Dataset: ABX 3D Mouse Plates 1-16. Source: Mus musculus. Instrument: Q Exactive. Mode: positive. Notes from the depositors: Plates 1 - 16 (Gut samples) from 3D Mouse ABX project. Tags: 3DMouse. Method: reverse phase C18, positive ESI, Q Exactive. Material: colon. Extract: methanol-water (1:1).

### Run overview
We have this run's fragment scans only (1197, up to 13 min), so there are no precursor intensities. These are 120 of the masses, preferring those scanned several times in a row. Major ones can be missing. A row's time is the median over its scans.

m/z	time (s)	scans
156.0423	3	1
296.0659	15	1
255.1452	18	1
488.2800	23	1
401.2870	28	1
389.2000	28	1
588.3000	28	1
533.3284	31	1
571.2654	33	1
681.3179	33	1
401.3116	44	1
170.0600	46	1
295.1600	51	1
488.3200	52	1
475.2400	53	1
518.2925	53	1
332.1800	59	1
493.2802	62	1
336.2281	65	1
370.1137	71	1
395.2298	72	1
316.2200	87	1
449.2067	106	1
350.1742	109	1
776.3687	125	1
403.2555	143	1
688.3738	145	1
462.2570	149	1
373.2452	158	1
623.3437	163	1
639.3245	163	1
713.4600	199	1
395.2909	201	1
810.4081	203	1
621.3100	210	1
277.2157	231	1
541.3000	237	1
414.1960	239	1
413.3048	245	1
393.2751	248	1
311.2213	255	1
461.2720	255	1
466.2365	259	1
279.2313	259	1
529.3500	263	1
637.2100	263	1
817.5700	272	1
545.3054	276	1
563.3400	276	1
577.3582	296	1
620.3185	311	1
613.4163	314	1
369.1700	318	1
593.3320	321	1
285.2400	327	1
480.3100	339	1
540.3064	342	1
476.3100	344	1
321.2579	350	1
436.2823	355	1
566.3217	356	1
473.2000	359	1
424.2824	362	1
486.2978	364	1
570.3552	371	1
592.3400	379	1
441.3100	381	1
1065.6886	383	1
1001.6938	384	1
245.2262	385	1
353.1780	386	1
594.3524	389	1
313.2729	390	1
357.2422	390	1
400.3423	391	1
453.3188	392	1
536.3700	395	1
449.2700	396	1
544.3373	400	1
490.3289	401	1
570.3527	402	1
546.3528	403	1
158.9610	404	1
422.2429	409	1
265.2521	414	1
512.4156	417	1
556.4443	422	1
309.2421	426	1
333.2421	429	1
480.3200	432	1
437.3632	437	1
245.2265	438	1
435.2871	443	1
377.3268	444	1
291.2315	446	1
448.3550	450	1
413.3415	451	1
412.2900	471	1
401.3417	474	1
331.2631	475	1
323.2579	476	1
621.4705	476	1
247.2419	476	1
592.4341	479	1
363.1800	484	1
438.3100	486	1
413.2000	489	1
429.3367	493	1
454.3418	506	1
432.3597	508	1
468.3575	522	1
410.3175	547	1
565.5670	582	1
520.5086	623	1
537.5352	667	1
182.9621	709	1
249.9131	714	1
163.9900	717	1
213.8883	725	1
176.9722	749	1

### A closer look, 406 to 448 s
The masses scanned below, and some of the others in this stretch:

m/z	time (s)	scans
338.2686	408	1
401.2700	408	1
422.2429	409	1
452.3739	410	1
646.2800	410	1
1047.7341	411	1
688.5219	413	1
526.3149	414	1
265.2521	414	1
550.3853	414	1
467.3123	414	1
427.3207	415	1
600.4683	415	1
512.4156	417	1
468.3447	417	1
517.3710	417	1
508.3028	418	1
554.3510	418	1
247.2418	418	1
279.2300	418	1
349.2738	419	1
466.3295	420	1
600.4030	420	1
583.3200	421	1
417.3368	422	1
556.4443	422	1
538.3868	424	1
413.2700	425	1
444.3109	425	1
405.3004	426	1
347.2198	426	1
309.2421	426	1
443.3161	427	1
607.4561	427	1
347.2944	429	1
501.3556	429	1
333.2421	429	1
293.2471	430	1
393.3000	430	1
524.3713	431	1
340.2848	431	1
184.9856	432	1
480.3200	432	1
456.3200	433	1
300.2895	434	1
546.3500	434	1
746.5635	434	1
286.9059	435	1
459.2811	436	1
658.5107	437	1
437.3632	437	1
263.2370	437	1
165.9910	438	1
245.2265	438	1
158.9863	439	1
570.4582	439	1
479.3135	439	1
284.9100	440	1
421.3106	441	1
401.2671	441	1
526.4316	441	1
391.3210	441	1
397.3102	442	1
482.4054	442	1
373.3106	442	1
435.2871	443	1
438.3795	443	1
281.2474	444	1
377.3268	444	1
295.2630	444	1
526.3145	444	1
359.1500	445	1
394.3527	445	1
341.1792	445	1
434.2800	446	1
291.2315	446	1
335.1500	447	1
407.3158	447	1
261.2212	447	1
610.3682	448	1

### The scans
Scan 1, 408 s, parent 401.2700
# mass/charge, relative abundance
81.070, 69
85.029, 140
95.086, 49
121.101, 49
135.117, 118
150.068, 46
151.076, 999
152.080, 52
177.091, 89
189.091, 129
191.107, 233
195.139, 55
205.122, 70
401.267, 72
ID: [M+H]+ of C25H36O4; a weak lead is 11'-carboxy-gamma-tocotrienol, CC(=CCCC1(C)CCc2cc(O)c(C)c(C)c2O1)CCC=C(C)CCC(=O)O or something close to it. Class: Prenol lipids.
Fragment ions:
  401.267 C25H37O4+ precursor
  205.122 C13H17O2+
  195.139 C12H19O2+
  191.107 C12H15O2+
  189.091 C12H13O2+
  177.091 C11H13O2+
  151.076 C9H11O2+
  135.117 C10H15+
  121.101 C9H13+
  95.086 C7H11+
  85.029 C4H5O2+
  81.070 C6H9+
Structure candidates for C25H36O4 [M+H]+, most likely first:
  0.48 11'-carboxy-gamma-tocotrienol, CC(=CCCC1(C)CCc2cc(O)c(C)c(C)c2O1)CCC=C(C)CCC(=O)O
  0.52 none of these

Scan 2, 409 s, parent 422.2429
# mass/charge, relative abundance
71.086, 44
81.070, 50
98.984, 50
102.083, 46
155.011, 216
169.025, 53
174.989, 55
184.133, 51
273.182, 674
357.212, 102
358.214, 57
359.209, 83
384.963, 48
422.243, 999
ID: Small ions: 81.070 C6H9+, 71.086 C5H11+.

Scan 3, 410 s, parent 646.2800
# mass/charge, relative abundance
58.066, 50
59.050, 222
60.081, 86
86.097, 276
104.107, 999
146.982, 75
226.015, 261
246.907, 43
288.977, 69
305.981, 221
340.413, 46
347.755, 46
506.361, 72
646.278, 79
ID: Small ions: 104.107 C5H14NO+, 86.097 C5H12N+, 60.081 C3H10N+, 59.050 C3H7O+, 58.066 C3H8N+.

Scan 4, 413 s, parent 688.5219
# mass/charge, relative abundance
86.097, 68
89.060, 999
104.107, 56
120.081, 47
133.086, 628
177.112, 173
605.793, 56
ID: [M+NH4]+ of C34H70O12; a weak lead is CCCCCCCCCCCCOCCOCCOCCOCCOCCOCCOCCOCCOCCOCCOCCO or something close to it. Class: Organooxygen compounds.
Fragment ions:
  177.112 C8H17O4+
  133.086 C6H13O3+
  89.060 C4H9O2+

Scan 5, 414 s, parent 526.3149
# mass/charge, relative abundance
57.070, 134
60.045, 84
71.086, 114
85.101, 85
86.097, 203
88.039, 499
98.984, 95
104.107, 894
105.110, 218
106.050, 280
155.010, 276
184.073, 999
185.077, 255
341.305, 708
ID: Tentatively the lipid LPS 18:0 (C24H48NO9P, [M+H]+).
Fragment ions:
  341.305 C21H41O3+
  184.073 C5H15NO4P+
  155.010 C3H8O5P+
  106.050 C3H8NO3+
  104.107 C5H14NO+
  98.984 H4O4P+
  88.039 C3H6NO2+
  86.097 C5H12N+
  85.101 C6H13+
  71.086 C5H11+
  60.045 C2H6NO+
  57.070 C4H9+

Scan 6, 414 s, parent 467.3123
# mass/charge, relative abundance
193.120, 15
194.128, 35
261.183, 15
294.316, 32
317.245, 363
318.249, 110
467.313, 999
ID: Tentative composition C28H44NaO4+. This scan alone may not settle the call.
Fragment ions:
  467.313 C28H44NaO4+ precursor
  317.245 C19H34NaO2+
  261.183 C15H26NaO2+
  193.120 C10H18NaO2+

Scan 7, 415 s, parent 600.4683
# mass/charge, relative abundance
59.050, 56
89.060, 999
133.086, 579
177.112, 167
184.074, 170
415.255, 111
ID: [M+NH4]+ of C30H62O10; probably Polidocanol, CCCCCCCCCCCCOCCOCCOCCOCCOCCOCCOCCOCCOCCO or a near isomer. Class: Organooxygen compounds.
Fragment ions:
  415.255 C18H39O10+
  177.112 C8H17O4+
  133.086 C6H13O3+
  89.060 C4H9O2+
  59.050 C3H7O+

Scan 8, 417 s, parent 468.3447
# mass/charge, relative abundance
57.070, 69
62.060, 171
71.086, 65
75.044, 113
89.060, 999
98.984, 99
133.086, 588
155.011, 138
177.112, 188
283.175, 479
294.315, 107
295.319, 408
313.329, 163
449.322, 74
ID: Tentatively the lipid LPE O-18:0 (C23H50NO6P, [M+H]+).
Fragment ions:
  294.315 C20H40N+
  155.011 C3H8O5P+
  98.984 H4O4P+
  75.044 C3H7O2+
  71.086 C5H11+
  62.060 C2H8NO+
  57.070 C4H9+

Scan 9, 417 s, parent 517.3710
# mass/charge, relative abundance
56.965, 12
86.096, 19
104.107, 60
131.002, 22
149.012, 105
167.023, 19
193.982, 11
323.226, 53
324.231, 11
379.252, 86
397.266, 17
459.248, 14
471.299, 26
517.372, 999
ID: Small ions: 104.107 C5H14NO+, 86.096 C5H12N+.

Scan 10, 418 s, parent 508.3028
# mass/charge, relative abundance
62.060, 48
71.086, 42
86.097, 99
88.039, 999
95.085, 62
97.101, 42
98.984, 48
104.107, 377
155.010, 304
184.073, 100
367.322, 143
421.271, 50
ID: Elutes with scan 5, and the two masses fit one molecule, C24H48NO9P, as [M+H]+ there and [M+H-H2O]+ here. That would make the ion C24H47NO8P+.
Fragment ions:
  421.271 C21H42O6P+
  367.322 C23H43O3+
  184.073 C5H15NO4P+
  155.010 C3H8O5P+
  104.107 C5H14NO+
  98.984 H4O4P+
  97.101 C7H13+
  95.085 C7H11+
  88.039 C3H6NO2+
  86.097 C5H12N+
  71.086 C5H11+
  62.060 C2H8NO+

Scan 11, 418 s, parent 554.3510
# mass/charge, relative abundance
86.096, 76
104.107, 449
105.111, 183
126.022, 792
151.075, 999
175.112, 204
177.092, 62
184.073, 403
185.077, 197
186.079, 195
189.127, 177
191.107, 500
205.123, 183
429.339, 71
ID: Small ions: 104.107 C5H14NO+, 86.096 C5H12N+.

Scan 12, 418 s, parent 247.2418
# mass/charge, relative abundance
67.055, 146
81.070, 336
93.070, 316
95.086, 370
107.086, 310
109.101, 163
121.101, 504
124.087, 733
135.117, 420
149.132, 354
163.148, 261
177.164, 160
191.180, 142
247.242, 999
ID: Ion formula C18H31+; adduct and structure open.
Fragment ions:
  247.242 C18H31+ precursor
  191.180 C14H23+
  177.164 C13H21+
  163.148 C12H19+
  149.132 C11H17+
  135.117 C10H15+
  121.101 C9H13+
  109.101 C8H13+
  107.086 C8H11+
  95.086 C7H11+
  93.070 C7H9+
  81.070 C6H9+
  67.055 C5H7+

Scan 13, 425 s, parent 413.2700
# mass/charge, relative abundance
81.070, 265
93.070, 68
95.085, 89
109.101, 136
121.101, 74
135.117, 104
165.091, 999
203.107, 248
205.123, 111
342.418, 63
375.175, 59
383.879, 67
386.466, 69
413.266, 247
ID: Tentative composition C26H37O4+.
Fragment ions:
  413.266 C26H37O4+ precursor
  205.123 C13H17O2+
  203.107 C13H15O2+
  165.091 C10H13O2+
  135.117 C10H15+
  121.101 C9H13+
  109.101 C8H13+
  95.085 C7H11+
  93.070 C7H9+
  81.070 C6H9+

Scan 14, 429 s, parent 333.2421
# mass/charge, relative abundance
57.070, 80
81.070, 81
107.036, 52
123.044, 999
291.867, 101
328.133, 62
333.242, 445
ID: Ion formula C21H33O3+; adduct and structure open.
Fragment ions:
  333.242 C21H33O3+ precursor
  123.044 C7H7O2+
  81.070 C6H9+
  57.070 C4H9+
Structure candidates for C21H32O3 [M+H]+, most likely first:
  0.16 CC1(C)CCCC2(C)C1CCC(C)(O)C2Cc1cc(O)ccc1O
  0.06 2-hydroxypropyl 4-(4-pentylcyclohexyl)benzoate, CCCCCC1CCC(c2ccc(C(=O)OCC(C)O)cc2)CC1
  0.05 CC1(C)CCCC2(C)C1CCC(C)(O)C2Cc1ccc(O)c(O)c1
  0.73 none of these

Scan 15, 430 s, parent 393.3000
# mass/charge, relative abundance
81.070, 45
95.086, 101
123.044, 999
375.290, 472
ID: Likely formula C24H40O4 ([M+H]+, ion C24H41O4+).
Fragment ions:
  375.290 C24H39O3+
  123.044 C7H7O2+
  95.086 C7H11+
  81.070 C6H9+
Structure candidates for C24H40O4 [M+H]+, most likely first:
  0.07 O=C(O)CCCCCCCCCCCCCCCCCc1cc(O)cc(O)c1 (in silico)
  0.06 Dihydromerulinic acid A, CCCCCCCCCCCCCCCCCc1cc(O)cc(O)c1C(=O)O
  0.03 18-(2,6-dihydroxyphenyl)octadecanoic acid, O=C(O)CCCCCCCCCCCCCCCCCc1c(O)cccc1O
  0.84 none of these

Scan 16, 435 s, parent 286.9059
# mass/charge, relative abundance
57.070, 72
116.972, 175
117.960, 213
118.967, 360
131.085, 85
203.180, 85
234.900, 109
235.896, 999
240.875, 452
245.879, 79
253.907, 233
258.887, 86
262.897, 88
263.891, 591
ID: Reads as inorganic or metal-containing ion.

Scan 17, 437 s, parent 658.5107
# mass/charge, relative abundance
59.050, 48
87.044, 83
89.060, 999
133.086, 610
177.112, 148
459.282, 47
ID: Likely formula C33H68O11 ([M+NH4]+, ion C33H72NO11+). Class: Organooxygen compounds.
Fragment ions:
  459.282 C20H43O11+
  177.112 C8H17O4+
  133.086 C6H13O3+
  89.060 C4H9O2+
  87.044 C4H7O2+
  59.050 C3H7O+
Structure candidates for C33H68O11 [M+NH4]+, most likely first:
  0.23 C13-Alcohol-10-ethoxylate, CCCCCCCCCCCCCOCCOCCOCCOCCOCCOCCOCCOCCOCCOCCO
  0.20 CCCCCCCCCCCC(C)OCCOCCOCCOCCOCCOCCOCCOCCOCCOCCO
  0.05 CC(C)CCCCCCCCCCOCCOCCOCCOCCOCCOCCOCCOCCOCCOCCO
  0.52 none of these

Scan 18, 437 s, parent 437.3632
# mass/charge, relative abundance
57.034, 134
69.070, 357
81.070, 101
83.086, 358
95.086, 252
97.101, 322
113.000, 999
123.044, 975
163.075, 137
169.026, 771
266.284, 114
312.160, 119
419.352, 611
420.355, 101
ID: Likely formula C27H48O4 ([M+H]+, ion C27H49O4+).
Fragment ions:
  419.352 C27H47O3+
  163.075 C10H11O2+
  123.044 C7H7O2+
  97.101 C7H13+
  95.086 C7H11+
  83.086 C6H11+
  81.070 C6H9+
  69.070 C5H9+
  57.034 C3H5O+
Structure candidates for C27H48O4 [M+H]+, most likely first:
  0.09 OCCCCCCCCCCCCCCCCCCCC(O)Cc1cc(O)cc(O)c1 (in silico)
  0.04 CCCCCCCCC(O)C(O)CCCCCCCCCCCc1cc(O)cc(O)c1 (in silico)
  0.87 none of these

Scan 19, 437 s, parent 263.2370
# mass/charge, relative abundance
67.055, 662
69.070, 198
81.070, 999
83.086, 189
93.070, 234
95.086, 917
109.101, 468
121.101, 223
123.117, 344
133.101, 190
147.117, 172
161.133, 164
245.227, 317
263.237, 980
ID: Ion formula C18H31O+; adduct and structure open. Class: Fatty Acyls.
Fragment ions:
  263.237 C18H31O+ precursor
  245.227 C18H29+
  161.133 C12H17+
  147.117 C11H15+
  133.101 C10H13+
  123.117 C9H15+
  121.101 C9H13+
  109.101 C8H13+
  95.086 C7H11+
  93.070 C7H9+
  83.086 C6H11+
  81.070 C6H9+
  69.070 C5H9+
  67.055 C5H7+

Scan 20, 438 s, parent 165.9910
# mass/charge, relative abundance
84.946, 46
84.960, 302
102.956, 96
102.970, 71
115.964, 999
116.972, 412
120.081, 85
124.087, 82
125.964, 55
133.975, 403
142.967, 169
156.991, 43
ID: Reads as inorganic or metal-containing ion.

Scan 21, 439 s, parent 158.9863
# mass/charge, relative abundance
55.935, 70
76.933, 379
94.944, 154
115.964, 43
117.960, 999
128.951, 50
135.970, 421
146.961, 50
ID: Reads as inorganic or metal-containing ion.

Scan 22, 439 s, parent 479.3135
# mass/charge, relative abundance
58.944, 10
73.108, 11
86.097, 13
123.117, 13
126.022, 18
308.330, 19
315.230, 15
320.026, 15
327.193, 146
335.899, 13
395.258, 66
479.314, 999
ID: Tentative composition C29H44NaO4+. This scan alone may not settle the call.
Fragment ions:
  479.314 C29H44NaO4+ precursor
  395.258 C26H35O3+
  327.193 C19H28NaO3+
  315.230 C19H32NaO2+
  123.117 C9H15+

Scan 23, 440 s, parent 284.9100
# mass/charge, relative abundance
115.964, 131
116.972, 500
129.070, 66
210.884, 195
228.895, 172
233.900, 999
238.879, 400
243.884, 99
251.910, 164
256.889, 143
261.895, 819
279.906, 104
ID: Reads as inorganic or metal-containing ion.

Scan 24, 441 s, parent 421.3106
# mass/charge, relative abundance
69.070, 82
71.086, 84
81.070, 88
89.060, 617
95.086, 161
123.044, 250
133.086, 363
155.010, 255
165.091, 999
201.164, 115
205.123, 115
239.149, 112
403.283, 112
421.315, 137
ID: Tentative composition C29H41O2+. This scan alone may not settle the call.
Fragment ions:
  421.315 C29H41O2+ precursor
  205.123 C13H17O2+
  201.164 C15H21+
  165.091 C10H13O2+
  123.044 C7H7O2+
  95.086 C7H11+
  81.070 C6H9+
  71.086 C5H11+
  69.070 C5H9+
Structure candidates, most likely first:
  0.16 CC(C)=CCCC(C)=CC=CC(C)=CC=CC1(C)CCc2c(C)c(O)c(C)c(C)c2O1 as [M+H]+
  0.06 COc1cc(C)c(OC)c(CC=C(C)CC(O)C=C(C)CCC=C(C)C(O)CC=C(C)C)c1 as [M+H-2H2O]+ (in silico)
  0.78 none of these

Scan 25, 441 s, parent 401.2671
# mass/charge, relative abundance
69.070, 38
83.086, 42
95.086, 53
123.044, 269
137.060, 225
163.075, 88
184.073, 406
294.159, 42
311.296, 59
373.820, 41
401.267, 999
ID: Small ions: 137.060 C8H9O2+, 123.044 C7H7O2+, 95.086 C7H11+, 83.086 C6H11+, 69.070 C5H9+. Ranked ion formulas (unconfirmed): C25H37O4+ 0.25; C23H38NaO4+ 0.20.

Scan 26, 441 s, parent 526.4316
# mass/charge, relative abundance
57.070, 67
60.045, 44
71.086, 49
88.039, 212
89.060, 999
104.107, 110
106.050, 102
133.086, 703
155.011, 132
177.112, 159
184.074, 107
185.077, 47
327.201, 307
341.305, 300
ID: Tentative composition C27H60NO8+.
Fragment ions:
  327.201 C14H31O8+
  71.086 C5H11+
  57.070 C4H9+

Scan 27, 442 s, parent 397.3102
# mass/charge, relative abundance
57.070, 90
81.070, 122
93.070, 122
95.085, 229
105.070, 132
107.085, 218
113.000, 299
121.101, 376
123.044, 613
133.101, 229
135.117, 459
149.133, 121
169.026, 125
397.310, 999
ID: Tentative composition C27H41O2+.
Fragment ions:
  397.310 C27H41O2+ precursor
  149.133 C11H17+
  135.117 C10H15+
  133.101 C10H13+
  123.044 C7H7O2+
  121.101 C9H13+
  107.085 C8H11+
  105.070 C8H9+
  95.085 C7H11+
  93.070 C7H9+
  81.070 C6H9+
  57.070 C4H9+

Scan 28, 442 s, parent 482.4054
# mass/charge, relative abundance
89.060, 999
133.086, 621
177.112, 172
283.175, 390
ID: Likely formula C25H52O7 ([M+NH4]+, ion C25H56NO7+). Class: Organooxygen compounds.
Fragment ions:
  283.175 C12H27O7+
Structure candidates for C25H52O7 [M+NH4]+, most likely first:
  0.27 CCCCCCCCCCCCCOCCOCCOCCOCCOCCOCCO
  0.08 CCCCCCCCCCCC(C)OCCOCCOCCOCCOCCOCCO (in silico)
  0.65 none of these

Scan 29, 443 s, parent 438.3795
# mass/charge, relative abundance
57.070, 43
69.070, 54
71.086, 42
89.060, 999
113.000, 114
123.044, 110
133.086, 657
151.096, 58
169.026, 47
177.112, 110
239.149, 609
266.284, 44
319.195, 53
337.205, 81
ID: Likely formula C23H48O6 ([M+NH4]+, ion C23H52NO6+). Class: Organooxygen compounds.
Fragment ions:
  239.149 C10H23O6+
  151.096 C6H15O4+
  123.044 C7H7O2+
  71.086 C5H11+
  69.070 C5H9+
  57.070 C4H9+
Structure candidates for C23H48O6 [M+NH4]+, most likely first:
  0.13 2-[2-[2-[2-(2-tridecoxyethoxy)ethoxy]ethoxy]ethoxy]ethanol, CCCCCCCCCCCCCOCCOCCOCCOCCOCCO
  0.08 CCCCCCCCCCCC(C)OCCOCCOCCOCCOCCO (in silico)
  0.03 CCCCCCCC(CCCCC)OCCOCCOCCOCCOCCO
  0.76 none of these

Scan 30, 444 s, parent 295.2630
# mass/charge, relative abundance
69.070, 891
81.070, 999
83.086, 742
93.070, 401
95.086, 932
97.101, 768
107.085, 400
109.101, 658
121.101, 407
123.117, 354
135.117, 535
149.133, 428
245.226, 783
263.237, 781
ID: Tentatively the lipid FA 18:1;O methyl ester (C19H36O3, [M+H-H2O]+).
Fragment ions:
  263.237 C18H31O+
  245.226 C18H29+
  149.133 C11H17+
  135.117 C10H15+
  123.117 C9H15+
  121.101 C9H13+
  109.101 C8H13+
  107.085 C8H11+
  97.101 C7H13+
  95.086 C7H11+
  93.070 C7H9+
  83.086 C6H11+
  81.070 C6H9+
  69.070 C5H9+

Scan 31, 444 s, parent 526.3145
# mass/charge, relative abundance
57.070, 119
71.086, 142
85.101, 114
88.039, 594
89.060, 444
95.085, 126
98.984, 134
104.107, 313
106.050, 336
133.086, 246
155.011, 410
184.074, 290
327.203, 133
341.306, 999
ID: Tentatively the lipid LPS 18:0 (C24H48NO9P, [M+H]+).
Fragment ions:
  341.306 C21H41O3+
  327.203 C17H29NO5+•
  184.074 C5H15NO4P+
  155.011 C3H8O5P+
  133.086 C6H13O3+
  106.050 C3H8NO3+
  104.107 C5H14NO+
  98.984 H4O4P+
  95.085 C7H11+
  89.060 C4H9O2+
  88.039 C3H6NO2+
  85.101 C6H13+
  71.086 C5H11+
  57.070 C4H9+

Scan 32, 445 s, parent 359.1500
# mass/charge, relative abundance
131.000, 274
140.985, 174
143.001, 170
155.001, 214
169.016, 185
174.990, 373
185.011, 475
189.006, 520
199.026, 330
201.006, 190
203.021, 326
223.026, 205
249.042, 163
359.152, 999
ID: Reads as metal adduct ion.

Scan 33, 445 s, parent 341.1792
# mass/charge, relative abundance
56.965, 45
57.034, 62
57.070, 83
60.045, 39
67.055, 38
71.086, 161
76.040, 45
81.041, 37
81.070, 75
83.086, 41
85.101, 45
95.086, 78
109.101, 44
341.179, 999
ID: Small ions: 109.101 C8H13+, 95.086 C7H11+, 85.101 C6H13+, 83.086 C6H11+, 81.070 C6H9+, 76.040 C2H6NO2+, 71.086 C5H11+, 67.055 C5H7+, 60.045 C2H6NO+, 57.070 C4H9+, 57.034 C3H5O+.

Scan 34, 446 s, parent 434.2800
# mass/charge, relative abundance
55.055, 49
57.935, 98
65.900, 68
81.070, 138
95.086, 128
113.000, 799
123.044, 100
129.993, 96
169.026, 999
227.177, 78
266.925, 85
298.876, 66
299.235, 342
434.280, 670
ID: Small ions: 123.044 C7H7O2+, 95.086 C7H11+, 81.070 C6H9+.

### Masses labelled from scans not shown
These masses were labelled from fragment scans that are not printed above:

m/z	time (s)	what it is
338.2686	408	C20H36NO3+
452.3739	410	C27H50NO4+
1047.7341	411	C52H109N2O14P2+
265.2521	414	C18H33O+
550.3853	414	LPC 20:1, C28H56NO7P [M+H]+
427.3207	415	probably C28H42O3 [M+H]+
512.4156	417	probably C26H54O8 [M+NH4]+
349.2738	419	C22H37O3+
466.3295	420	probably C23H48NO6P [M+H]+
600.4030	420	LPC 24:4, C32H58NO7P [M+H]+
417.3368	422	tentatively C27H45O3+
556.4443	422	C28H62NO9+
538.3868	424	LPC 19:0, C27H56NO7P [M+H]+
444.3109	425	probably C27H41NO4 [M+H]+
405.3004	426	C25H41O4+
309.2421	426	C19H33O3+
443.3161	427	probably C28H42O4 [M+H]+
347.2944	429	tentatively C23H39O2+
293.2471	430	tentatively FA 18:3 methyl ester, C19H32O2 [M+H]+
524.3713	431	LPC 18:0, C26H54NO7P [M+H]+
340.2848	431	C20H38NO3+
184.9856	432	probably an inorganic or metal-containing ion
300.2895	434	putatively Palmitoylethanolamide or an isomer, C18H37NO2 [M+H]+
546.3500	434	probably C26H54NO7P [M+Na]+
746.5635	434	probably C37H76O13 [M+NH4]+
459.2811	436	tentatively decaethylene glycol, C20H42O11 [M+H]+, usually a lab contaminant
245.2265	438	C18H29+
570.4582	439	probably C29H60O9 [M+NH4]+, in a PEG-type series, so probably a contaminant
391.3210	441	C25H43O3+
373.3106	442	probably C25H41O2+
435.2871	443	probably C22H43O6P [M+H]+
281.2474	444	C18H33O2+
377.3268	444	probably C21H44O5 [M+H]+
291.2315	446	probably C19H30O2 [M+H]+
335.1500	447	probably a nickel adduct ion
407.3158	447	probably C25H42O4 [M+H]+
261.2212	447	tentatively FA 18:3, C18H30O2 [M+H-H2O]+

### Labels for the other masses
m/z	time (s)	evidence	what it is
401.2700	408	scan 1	tentatively 11'-carboxy-gamma-tocotrienol or an isomer, C25H36O4 [M+H]+
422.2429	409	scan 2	unknown
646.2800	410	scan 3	unknown
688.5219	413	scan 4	tentatively CCCCCCCCCCCCOCCOCCOCCOCCOCCOCCOCCOCCOCCOCCOCCO or an isomer, C34H70O12 [M+NH4]+, usually a lab contaminant
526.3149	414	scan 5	tentatively LPS 18:0, C24H48NO9P [M+H]+
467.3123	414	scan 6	tentatively C28H44NaO4+
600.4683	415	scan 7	likely Polidocanol or an isomer, C30H62O10 [M+NH4]+, usually a lab contaminant
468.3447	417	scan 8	tentatively LPE O-18:0, C23H50NO6P [M+H]+
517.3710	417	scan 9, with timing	probably [M+Na]+ of the molecule that gives 512.4156 (C26H54O8)
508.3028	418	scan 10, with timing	probably [M+H-H2O]+ of the molecule that gives 526.3149 (tentatively LPS 18:0)
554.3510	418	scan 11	unknown
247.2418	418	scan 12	C18H31+
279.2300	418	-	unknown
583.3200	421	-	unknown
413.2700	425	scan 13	tentatively C26H37O4+
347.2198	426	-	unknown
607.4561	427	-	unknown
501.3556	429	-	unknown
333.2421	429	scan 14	C21H33O3+
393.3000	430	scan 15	probably C24H40O4 [M+H]+
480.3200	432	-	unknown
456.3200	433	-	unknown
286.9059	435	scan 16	probably an inorganic or metal-containing ion
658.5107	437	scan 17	probably C33H68O11 [M+NH4]+
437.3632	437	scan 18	probably C27H48O4 [M+H]+
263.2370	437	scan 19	C18H31O+
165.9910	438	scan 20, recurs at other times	probably an inorganic or metal-containing ion (perhaps background, or a peak's tail)
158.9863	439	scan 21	probably an inorganic or metal-containing ion
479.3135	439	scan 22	tentatively C29H44NaO4+
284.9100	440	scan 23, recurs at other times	probably an inorganic or metal-containing ion (perhaps background, or a peak's tail)
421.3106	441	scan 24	tentatively C29H41O2+
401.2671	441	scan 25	unknown
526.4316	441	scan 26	tentatively C27H60NO8+, in a PEG-type series, so probably a contaminant
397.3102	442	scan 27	tentatively C27H41O2+
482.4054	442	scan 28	probably C25H52O7 [M+NH4]+, in a PEG-type series, so probably a contaminant
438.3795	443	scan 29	probably C23H48O6 [M+NH4]+, in a PEG-type series, so probably a contaminant
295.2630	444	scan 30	tentatively FA 18:1;O methyl ester, C19H36O3 [M+H-H2O]+
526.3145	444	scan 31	tentatively LPS 18:0, C24H48NO9P [M+H]+
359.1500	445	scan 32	probably a metal adduct ion
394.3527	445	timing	probably [M+NH4]+ of the molecule that gives 377.3268 (C21H44O5)
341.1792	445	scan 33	unknown
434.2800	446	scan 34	unknown
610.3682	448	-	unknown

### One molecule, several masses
- At 414 s, 2 masses probably come from one molecule, tentatively LPS 18:0 (C24H48NO9P): 526.3149 [M+H]+ and 508.3028 [M+H-H2O]+.
- At 417 s, 2 masses probably come from one molecule, C26H54O8: 512.4156 [M+NH4]+ and 517.3710 [M+Na]+.
- At 444 s, 2 masses probably come from one molecule, C21H44O5: 377.3268 [M+H]+ and 394.3527 [M+NH4]+.